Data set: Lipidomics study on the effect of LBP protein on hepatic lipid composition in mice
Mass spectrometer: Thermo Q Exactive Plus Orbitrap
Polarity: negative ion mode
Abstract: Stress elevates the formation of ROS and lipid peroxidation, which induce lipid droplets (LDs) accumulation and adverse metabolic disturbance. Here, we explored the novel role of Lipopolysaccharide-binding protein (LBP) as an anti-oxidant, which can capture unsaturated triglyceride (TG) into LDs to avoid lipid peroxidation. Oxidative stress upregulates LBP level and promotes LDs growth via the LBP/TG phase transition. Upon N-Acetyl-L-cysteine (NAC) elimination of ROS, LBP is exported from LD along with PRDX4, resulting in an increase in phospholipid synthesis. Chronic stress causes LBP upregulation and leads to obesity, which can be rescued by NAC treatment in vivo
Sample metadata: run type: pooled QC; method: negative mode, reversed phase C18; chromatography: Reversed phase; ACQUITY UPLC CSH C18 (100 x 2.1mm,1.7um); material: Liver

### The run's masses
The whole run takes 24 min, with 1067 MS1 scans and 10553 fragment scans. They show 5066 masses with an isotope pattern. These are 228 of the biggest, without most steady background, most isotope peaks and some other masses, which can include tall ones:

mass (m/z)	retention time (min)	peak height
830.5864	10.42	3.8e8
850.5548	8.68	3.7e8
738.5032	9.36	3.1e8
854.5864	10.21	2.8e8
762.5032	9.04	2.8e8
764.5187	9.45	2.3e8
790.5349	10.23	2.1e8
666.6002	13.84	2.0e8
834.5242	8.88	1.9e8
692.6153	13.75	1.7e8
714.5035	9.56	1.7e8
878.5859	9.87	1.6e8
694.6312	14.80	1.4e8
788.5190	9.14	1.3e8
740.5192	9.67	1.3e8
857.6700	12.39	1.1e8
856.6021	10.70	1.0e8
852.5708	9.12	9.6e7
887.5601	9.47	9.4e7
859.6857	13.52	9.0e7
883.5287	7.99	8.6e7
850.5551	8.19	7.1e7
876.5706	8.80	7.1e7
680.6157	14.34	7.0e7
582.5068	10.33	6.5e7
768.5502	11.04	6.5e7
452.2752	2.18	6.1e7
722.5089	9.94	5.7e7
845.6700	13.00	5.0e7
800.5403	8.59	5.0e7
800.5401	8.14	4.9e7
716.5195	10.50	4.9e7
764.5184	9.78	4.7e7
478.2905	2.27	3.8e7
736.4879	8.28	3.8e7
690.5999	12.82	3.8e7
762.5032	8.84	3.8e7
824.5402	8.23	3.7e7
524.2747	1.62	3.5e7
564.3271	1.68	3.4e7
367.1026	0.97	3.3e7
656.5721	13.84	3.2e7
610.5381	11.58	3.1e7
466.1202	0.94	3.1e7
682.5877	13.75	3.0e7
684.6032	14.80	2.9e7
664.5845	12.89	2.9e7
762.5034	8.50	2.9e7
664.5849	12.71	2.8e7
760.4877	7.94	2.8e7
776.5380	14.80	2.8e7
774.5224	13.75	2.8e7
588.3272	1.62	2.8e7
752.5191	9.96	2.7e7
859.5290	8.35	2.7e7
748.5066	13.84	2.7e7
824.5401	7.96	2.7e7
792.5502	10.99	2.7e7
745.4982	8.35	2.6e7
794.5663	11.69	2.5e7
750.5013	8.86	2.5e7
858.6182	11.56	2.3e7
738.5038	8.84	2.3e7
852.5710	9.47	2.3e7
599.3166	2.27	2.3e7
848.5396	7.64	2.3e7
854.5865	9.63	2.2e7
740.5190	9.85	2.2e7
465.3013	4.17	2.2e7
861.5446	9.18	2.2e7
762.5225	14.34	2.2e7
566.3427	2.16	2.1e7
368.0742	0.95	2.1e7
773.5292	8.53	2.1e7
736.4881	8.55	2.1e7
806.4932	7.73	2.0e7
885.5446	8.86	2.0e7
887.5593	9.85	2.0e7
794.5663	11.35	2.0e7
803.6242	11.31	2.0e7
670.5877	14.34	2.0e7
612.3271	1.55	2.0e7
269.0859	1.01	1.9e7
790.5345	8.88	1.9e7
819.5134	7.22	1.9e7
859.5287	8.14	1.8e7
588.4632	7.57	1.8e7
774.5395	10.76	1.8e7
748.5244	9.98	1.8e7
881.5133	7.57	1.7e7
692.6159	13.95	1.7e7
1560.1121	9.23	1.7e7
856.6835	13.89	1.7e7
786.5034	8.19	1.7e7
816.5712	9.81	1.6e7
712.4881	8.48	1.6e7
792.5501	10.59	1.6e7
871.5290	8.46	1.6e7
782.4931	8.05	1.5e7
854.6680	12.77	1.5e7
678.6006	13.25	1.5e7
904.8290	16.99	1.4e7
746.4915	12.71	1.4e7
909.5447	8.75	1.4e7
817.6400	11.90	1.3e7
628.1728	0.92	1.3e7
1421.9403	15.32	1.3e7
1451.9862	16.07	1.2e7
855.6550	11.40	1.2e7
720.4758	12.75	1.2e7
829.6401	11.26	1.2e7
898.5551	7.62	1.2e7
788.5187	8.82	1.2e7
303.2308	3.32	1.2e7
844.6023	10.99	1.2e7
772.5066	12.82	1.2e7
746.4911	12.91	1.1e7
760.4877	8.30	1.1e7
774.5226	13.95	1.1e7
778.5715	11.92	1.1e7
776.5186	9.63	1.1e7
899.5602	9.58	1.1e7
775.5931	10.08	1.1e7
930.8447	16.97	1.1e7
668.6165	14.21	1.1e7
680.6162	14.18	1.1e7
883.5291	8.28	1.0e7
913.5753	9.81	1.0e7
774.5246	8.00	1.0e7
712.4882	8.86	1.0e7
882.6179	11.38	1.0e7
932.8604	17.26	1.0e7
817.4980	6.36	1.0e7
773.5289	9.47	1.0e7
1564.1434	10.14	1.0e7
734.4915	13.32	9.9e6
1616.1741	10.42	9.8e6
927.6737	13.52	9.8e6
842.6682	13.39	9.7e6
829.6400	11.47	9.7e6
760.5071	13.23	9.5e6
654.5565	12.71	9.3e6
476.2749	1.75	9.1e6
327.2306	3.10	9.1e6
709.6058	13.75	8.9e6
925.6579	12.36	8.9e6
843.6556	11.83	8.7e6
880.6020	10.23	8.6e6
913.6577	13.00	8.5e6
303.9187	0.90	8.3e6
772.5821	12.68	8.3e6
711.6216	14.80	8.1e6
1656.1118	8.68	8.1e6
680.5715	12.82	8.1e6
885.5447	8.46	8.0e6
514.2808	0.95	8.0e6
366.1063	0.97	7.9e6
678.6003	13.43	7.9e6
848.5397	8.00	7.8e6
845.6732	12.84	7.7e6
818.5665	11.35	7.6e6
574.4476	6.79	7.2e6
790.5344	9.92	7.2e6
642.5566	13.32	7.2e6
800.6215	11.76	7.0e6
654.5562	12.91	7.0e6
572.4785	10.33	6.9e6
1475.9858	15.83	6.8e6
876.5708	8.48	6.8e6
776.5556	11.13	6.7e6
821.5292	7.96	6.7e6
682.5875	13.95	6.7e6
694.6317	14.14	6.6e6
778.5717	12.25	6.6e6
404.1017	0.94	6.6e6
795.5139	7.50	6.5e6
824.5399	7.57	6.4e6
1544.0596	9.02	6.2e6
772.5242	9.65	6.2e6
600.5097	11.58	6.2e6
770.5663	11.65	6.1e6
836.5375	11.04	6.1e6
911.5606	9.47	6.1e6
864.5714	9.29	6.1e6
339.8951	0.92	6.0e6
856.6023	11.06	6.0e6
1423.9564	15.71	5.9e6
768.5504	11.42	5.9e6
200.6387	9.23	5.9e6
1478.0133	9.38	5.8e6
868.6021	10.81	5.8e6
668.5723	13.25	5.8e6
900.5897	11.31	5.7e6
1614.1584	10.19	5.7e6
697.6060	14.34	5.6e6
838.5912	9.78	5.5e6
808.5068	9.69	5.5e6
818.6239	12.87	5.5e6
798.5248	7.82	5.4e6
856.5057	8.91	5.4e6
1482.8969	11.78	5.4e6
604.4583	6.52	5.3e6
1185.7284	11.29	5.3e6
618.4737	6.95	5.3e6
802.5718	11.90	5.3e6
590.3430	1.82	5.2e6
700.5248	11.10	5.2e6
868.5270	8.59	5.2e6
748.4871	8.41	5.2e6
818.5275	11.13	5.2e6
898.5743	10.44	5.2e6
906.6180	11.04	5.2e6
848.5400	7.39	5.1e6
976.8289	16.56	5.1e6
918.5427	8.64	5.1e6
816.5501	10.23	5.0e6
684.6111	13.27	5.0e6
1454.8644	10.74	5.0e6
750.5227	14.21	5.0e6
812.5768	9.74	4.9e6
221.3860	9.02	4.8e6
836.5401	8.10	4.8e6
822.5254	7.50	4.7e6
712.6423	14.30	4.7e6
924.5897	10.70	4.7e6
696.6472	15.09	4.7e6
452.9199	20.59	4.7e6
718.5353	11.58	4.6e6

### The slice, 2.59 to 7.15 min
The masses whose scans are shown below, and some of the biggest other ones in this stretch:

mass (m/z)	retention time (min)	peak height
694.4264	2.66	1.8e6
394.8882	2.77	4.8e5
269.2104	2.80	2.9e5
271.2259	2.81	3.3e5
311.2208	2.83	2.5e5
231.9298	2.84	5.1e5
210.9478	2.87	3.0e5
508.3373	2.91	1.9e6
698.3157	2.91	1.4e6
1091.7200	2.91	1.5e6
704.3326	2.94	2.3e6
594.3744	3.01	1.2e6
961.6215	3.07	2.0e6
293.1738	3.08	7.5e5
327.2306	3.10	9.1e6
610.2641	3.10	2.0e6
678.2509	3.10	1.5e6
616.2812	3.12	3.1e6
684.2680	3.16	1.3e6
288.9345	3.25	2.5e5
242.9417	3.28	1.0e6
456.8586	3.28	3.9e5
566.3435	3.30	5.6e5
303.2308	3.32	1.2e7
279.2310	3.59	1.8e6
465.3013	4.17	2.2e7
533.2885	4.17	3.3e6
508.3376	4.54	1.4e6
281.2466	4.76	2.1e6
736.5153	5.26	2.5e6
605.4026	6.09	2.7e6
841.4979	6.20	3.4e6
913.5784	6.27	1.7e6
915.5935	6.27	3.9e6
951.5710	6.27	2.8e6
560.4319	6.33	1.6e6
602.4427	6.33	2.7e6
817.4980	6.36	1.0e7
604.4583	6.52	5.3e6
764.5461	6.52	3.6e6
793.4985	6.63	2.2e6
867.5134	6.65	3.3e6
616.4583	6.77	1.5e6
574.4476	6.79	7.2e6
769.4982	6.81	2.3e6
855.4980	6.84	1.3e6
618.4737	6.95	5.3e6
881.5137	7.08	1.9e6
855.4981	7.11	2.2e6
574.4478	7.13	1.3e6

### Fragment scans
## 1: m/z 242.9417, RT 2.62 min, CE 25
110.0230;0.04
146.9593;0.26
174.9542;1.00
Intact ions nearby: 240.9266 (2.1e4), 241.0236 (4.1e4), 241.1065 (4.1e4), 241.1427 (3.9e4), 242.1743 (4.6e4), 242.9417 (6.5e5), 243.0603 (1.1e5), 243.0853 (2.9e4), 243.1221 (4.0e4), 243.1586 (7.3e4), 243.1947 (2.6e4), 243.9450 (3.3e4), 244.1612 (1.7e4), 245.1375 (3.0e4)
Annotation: Likely inorganic or metal-containing ion. A better scan would help confirm this. Estimated probability 0.78.

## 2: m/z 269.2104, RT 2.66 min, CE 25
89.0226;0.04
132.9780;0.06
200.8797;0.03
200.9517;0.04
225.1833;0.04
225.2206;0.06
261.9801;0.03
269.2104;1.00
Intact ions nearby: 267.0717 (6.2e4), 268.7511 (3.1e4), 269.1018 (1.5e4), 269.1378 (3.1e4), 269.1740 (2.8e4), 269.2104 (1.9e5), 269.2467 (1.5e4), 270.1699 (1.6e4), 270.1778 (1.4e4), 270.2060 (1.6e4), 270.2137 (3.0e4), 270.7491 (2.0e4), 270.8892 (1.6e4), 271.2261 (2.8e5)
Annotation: Best ion formula, uncertain: C16H29O3-. A better scan would help confirm this.

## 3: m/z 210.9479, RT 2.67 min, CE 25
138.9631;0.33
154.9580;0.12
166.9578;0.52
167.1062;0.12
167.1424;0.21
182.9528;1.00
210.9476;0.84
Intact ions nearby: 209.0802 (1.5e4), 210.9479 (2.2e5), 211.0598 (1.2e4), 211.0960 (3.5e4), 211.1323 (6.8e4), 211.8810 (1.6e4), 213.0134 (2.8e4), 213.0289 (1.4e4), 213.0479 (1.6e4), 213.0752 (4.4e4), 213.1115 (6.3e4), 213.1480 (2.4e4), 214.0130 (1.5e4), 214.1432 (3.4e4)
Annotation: Likely inorganic or metal-containing ion. Estimated probability 0.80.

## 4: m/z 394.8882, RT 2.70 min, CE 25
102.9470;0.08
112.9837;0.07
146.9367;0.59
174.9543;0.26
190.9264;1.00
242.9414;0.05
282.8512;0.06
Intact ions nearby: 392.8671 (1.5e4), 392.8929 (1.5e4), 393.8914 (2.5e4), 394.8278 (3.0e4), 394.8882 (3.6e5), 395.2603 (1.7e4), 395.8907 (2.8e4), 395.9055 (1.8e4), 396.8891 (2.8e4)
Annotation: Likely inorganic or metal-containing ion. Estimated probability 0.80.

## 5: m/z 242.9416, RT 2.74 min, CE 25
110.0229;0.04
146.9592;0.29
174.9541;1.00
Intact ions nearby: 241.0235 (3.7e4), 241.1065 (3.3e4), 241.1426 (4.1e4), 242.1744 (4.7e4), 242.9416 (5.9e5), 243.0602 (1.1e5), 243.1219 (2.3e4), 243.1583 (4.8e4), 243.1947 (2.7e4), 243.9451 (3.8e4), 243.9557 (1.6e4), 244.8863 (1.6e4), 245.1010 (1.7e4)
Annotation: Likely inorganic or metal-containing ion. Estimated probability 0.80.

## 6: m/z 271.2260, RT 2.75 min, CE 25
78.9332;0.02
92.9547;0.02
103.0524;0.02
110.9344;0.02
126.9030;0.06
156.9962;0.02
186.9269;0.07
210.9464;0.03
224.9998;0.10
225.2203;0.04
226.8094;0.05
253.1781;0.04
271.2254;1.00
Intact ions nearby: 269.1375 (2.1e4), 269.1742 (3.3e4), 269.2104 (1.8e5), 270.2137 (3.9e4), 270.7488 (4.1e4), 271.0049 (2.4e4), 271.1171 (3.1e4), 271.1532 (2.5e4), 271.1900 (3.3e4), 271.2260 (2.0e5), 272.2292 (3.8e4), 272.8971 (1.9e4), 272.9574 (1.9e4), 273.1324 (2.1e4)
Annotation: Best ion formula, uncertain: C16H31O3-.

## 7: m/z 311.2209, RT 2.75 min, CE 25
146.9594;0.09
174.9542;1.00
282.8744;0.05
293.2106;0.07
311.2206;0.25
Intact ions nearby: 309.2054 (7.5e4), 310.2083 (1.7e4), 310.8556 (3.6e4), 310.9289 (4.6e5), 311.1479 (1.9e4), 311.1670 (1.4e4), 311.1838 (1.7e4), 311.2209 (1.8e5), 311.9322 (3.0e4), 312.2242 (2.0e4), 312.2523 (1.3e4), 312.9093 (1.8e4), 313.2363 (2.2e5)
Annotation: Best ion formula, uncertain: C18H31O4-. Some main peaks are unassigned, so the spectrum may be mixed. The spectrum may be mixed.

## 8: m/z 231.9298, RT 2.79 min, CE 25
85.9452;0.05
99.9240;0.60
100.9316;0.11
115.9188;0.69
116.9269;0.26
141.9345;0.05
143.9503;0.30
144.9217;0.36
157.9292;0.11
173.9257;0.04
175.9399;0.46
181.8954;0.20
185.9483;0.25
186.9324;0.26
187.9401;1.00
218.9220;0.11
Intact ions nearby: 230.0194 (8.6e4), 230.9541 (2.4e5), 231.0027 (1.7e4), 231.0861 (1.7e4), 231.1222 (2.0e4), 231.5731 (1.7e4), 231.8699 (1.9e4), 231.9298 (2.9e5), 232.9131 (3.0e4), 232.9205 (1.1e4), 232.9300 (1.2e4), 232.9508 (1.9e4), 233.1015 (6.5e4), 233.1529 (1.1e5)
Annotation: Likely inorganic or metal-containing ion. Estimated probability 0.80.

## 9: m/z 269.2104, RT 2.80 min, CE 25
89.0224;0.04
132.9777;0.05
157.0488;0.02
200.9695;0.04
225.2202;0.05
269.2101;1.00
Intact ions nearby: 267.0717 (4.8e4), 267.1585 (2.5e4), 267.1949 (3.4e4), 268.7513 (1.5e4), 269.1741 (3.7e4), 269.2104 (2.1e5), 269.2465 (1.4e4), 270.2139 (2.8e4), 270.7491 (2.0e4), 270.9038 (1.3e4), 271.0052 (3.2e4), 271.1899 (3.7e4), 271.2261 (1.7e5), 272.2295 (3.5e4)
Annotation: Best ion formula, uncertain: C16H29O3-.

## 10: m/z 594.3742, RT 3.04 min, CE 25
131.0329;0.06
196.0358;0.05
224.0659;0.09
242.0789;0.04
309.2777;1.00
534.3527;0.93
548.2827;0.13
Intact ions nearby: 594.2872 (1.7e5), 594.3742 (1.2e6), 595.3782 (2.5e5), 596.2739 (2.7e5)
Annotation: [M+HCOO]- of LPC 20:1, C28H56NO7P (rule-based lipid annotation).
Annotated peaks:
- 196.0358 = C5H11NO5P-
- 242.0789 = C7H17NO6P-
- 309.2777 = C20H37O2-
- 534.3527 = C27H53NO7P- (C2H4O2 lost)

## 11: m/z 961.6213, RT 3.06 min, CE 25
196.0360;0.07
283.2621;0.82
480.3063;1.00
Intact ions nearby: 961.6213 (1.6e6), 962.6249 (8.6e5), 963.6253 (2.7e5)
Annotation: The ion is C46H95N2O14P2-. Estimated probability 0.91. Class: Glycerophospholipids.
Annotated peaks:
- 196.0360 = C5H11NO5P-
- 283.2621 = C18H35O2-
- 480.3063 = C23H47NO7P-

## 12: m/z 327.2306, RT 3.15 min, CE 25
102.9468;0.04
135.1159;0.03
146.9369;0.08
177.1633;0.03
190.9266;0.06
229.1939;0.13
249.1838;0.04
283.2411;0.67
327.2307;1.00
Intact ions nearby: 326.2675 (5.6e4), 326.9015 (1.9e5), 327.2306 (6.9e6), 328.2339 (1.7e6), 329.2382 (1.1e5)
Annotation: Lipid FA 22:6 (C22H32O2, [M-H]-); chains and positions are not fixed. Estimated probability 0.94.
Annotated peaks:
- 177.1633 = C13H21- (C9H10O2 lost)
- 229.1939 = C17H25- (C5H6O2 lost)
- 249.1838 = C16H25O2- (C6H6 lost)
- 283.2411 = C21H31- (CO2 lost)
- 327.2307 = precursor

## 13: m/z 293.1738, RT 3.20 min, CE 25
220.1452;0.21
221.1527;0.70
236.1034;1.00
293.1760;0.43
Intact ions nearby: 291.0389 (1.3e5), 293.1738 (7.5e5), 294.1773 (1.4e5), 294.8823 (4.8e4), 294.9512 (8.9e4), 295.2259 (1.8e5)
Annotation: The ion is C17H25O4-. Estimated probability 1.00.
Annotated peaks:
- 220.1452 = C14H20O2-•
- 221.1527 = C14H21O2- (C3H4O2 lost)
- 236.1034 = C13H16O4-•
- 293.1760 = precursor

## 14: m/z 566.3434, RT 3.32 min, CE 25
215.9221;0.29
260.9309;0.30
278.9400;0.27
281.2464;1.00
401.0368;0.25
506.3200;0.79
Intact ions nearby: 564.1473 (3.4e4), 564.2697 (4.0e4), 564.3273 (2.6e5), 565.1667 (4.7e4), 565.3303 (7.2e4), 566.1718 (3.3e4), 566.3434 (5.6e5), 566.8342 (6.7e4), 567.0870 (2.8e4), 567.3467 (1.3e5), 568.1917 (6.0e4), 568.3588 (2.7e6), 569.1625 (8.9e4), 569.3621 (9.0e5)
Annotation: LPC 18:1, C26H52NO7P, [M+HCOO]-; lysophosphatidylcholine by its class-specific fragments.
Annotated peaks:
- 281.2464 = C18H33O2-
- 506.3200 = C25H49NO7P- (C2H4O2 lost)

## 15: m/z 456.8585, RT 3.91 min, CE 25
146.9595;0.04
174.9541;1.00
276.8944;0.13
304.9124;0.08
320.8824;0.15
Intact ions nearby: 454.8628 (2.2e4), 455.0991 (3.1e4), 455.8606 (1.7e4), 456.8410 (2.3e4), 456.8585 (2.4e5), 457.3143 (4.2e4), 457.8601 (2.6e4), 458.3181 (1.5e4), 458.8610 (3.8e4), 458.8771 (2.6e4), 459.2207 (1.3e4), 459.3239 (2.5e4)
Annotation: Likely inorganic or metal-containing ion. Estimated probability 0.80.

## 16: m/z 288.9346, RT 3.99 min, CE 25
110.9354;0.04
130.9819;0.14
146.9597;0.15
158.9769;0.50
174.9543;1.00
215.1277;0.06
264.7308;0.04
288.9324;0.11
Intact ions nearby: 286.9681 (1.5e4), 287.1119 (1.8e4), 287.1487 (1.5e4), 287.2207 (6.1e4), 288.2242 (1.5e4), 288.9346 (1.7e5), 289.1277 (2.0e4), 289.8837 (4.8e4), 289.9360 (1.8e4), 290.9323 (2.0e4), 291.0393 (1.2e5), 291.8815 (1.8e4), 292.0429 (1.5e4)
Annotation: Likely inorganic or metal-containing ion. Estimated probability 0.80.

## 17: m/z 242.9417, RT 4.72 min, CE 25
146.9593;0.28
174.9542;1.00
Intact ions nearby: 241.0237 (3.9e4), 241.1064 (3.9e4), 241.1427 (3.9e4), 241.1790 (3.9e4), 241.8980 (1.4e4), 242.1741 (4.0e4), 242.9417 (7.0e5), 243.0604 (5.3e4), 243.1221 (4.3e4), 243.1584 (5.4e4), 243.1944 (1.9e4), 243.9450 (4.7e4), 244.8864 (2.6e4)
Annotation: Likely inorganic or metal-containing ion. A better scan would help confirm this. Estimated probability 0.78.

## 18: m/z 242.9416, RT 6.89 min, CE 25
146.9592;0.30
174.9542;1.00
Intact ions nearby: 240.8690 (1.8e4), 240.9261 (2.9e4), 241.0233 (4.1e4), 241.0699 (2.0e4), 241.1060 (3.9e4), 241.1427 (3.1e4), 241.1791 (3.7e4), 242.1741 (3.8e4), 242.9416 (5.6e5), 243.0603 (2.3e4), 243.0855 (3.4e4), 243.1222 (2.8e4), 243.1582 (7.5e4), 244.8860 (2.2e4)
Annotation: Likely inorganic or metal-containing ion. A better scan would help confirm this. Estimated probability 0.78.

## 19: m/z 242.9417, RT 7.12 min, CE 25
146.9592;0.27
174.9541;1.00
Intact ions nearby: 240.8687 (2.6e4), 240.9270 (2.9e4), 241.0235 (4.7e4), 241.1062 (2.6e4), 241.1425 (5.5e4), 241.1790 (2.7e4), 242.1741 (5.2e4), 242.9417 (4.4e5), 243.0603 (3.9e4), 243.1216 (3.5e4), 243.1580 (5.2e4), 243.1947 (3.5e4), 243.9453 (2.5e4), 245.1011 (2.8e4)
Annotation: Likely inorganic or metal-containing ion. A better scan would help confirm this. Estimated probability 0.78.

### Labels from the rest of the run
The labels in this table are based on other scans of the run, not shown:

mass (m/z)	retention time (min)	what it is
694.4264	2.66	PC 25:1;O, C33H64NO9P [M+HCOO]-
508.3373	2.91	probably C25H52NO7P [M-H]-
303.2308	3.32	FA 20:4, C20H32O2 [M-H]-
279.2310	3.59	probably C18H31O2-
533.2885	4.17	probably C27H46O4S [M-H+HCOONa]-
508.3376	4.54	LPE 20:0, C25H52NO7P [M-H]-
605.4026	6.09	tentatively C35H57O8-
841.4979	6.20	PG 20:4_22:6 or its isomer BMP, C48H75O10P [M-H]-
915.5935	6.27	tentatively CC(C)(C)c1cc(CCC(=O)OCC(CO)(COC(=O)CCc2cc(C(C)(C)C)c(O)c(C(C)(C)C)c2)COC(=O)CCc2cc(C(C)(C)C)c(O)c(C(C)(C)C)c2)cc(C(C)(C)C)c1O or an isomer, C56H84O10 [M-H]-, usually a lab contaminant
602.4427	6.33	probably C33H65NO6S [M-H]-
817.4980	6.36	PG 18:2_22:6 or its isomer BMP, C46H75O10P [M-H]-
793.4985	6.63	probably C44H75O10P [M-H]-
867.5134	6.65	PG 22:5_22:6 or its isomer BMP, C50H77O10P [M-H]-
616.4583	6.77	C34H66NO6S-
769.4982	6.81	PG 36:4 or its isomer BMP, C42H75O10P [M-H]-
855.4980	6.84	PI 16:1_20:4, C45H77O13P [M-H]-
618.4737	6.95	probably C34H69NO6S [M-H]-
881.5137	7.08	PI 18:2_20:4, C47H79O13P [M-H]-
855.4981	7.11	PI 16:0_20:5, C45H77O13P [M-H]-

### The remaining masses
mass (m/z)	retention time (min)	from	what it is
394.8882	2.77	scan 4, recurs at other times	probably an inorganic or metal-containing ion (perhaps background, or a peak's tail)
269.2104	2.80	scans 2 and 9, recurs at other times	tentatively C16H29O3- (perhaps background, or a peak's tail)
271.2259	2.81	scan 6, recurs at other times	tentatively C16H31O3- (perhaps background, or a peak's tail)
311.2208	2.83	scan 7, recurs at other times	tentatively C18H31O4- (the spectrum may be mixed) (perhaps background, or a peak's tail)
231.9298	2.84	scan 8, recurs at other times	probably an inorganic or metal-containing ion (perhaps background, or a peak's tail)
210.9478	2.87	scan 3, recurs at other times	probably an inorganic or metal-containing ion (perhaps background, or a peak's tail)
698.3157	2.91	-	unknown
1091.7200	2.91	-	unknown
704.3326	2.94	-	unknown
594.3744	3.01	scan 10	LPC 20:1, C28H56NO7P [M+HCOO]-
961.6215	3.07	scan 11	C46H95N2O14P2-
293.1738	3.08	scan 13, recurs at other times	C17H25O4- (perhaps background, or a peak's tail)
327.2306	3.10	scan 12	FA 22:6, C22H32O2 [M-H]-
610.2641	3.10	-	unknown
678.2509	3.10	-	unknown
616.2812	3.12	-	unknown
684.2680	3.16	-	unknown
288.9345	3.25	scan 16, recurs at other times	probably an inorganic or metal-containing ion (perhaps background, or a peak's tail)
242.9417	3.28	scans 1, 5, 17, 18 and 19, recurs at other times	probably an inorganic or metal-containing ion (perhaps background, or a peak's tail)
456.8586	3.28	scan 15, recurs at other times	probably an inorganic or metal-containing ion (perhaps background, or a peak's tail)
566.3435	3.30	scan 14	LPC 18:1, C26H52NO7P [M+HCOO]-
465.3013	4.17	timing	probably [M-H]- of the molecule that gives 533.2885 (C27H46O4S)
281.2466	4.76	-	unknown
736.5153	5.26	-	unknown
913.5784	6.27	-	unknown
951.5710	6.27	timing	probably [M+Cl]- of the molecule that gives 915.5935 (C56H84O10), usually a lab contaminant
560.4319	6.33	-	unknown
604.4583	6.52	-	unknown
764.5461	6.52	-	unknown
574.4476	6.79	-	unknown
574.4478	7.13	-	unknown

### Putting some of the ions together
- At 4.17 min, 2 masses probably come from one molecule, C27H46O4S: 533.2885 [M-H+HCOONa]- and 465.3013 [M-H]-.
- At 6.27 min, 2 masses probably come from one molecule, tentatively CC(C)(C)c1cc(CCC(=O)OCC(CO)(COC(=O)CCc2cc(C(C)(C)C)c(O)c(C(C)(C)C)c2)COC(=O)CCc2cc(C(C)(C)C)c(O)c(C(C)(C)C)c2)cc(C(C)(C)C)c1O or an isomer (C56H84O10), usually a lab contaminant: 915.5935 [M-H]- and 951.5710 [M+Cl]-.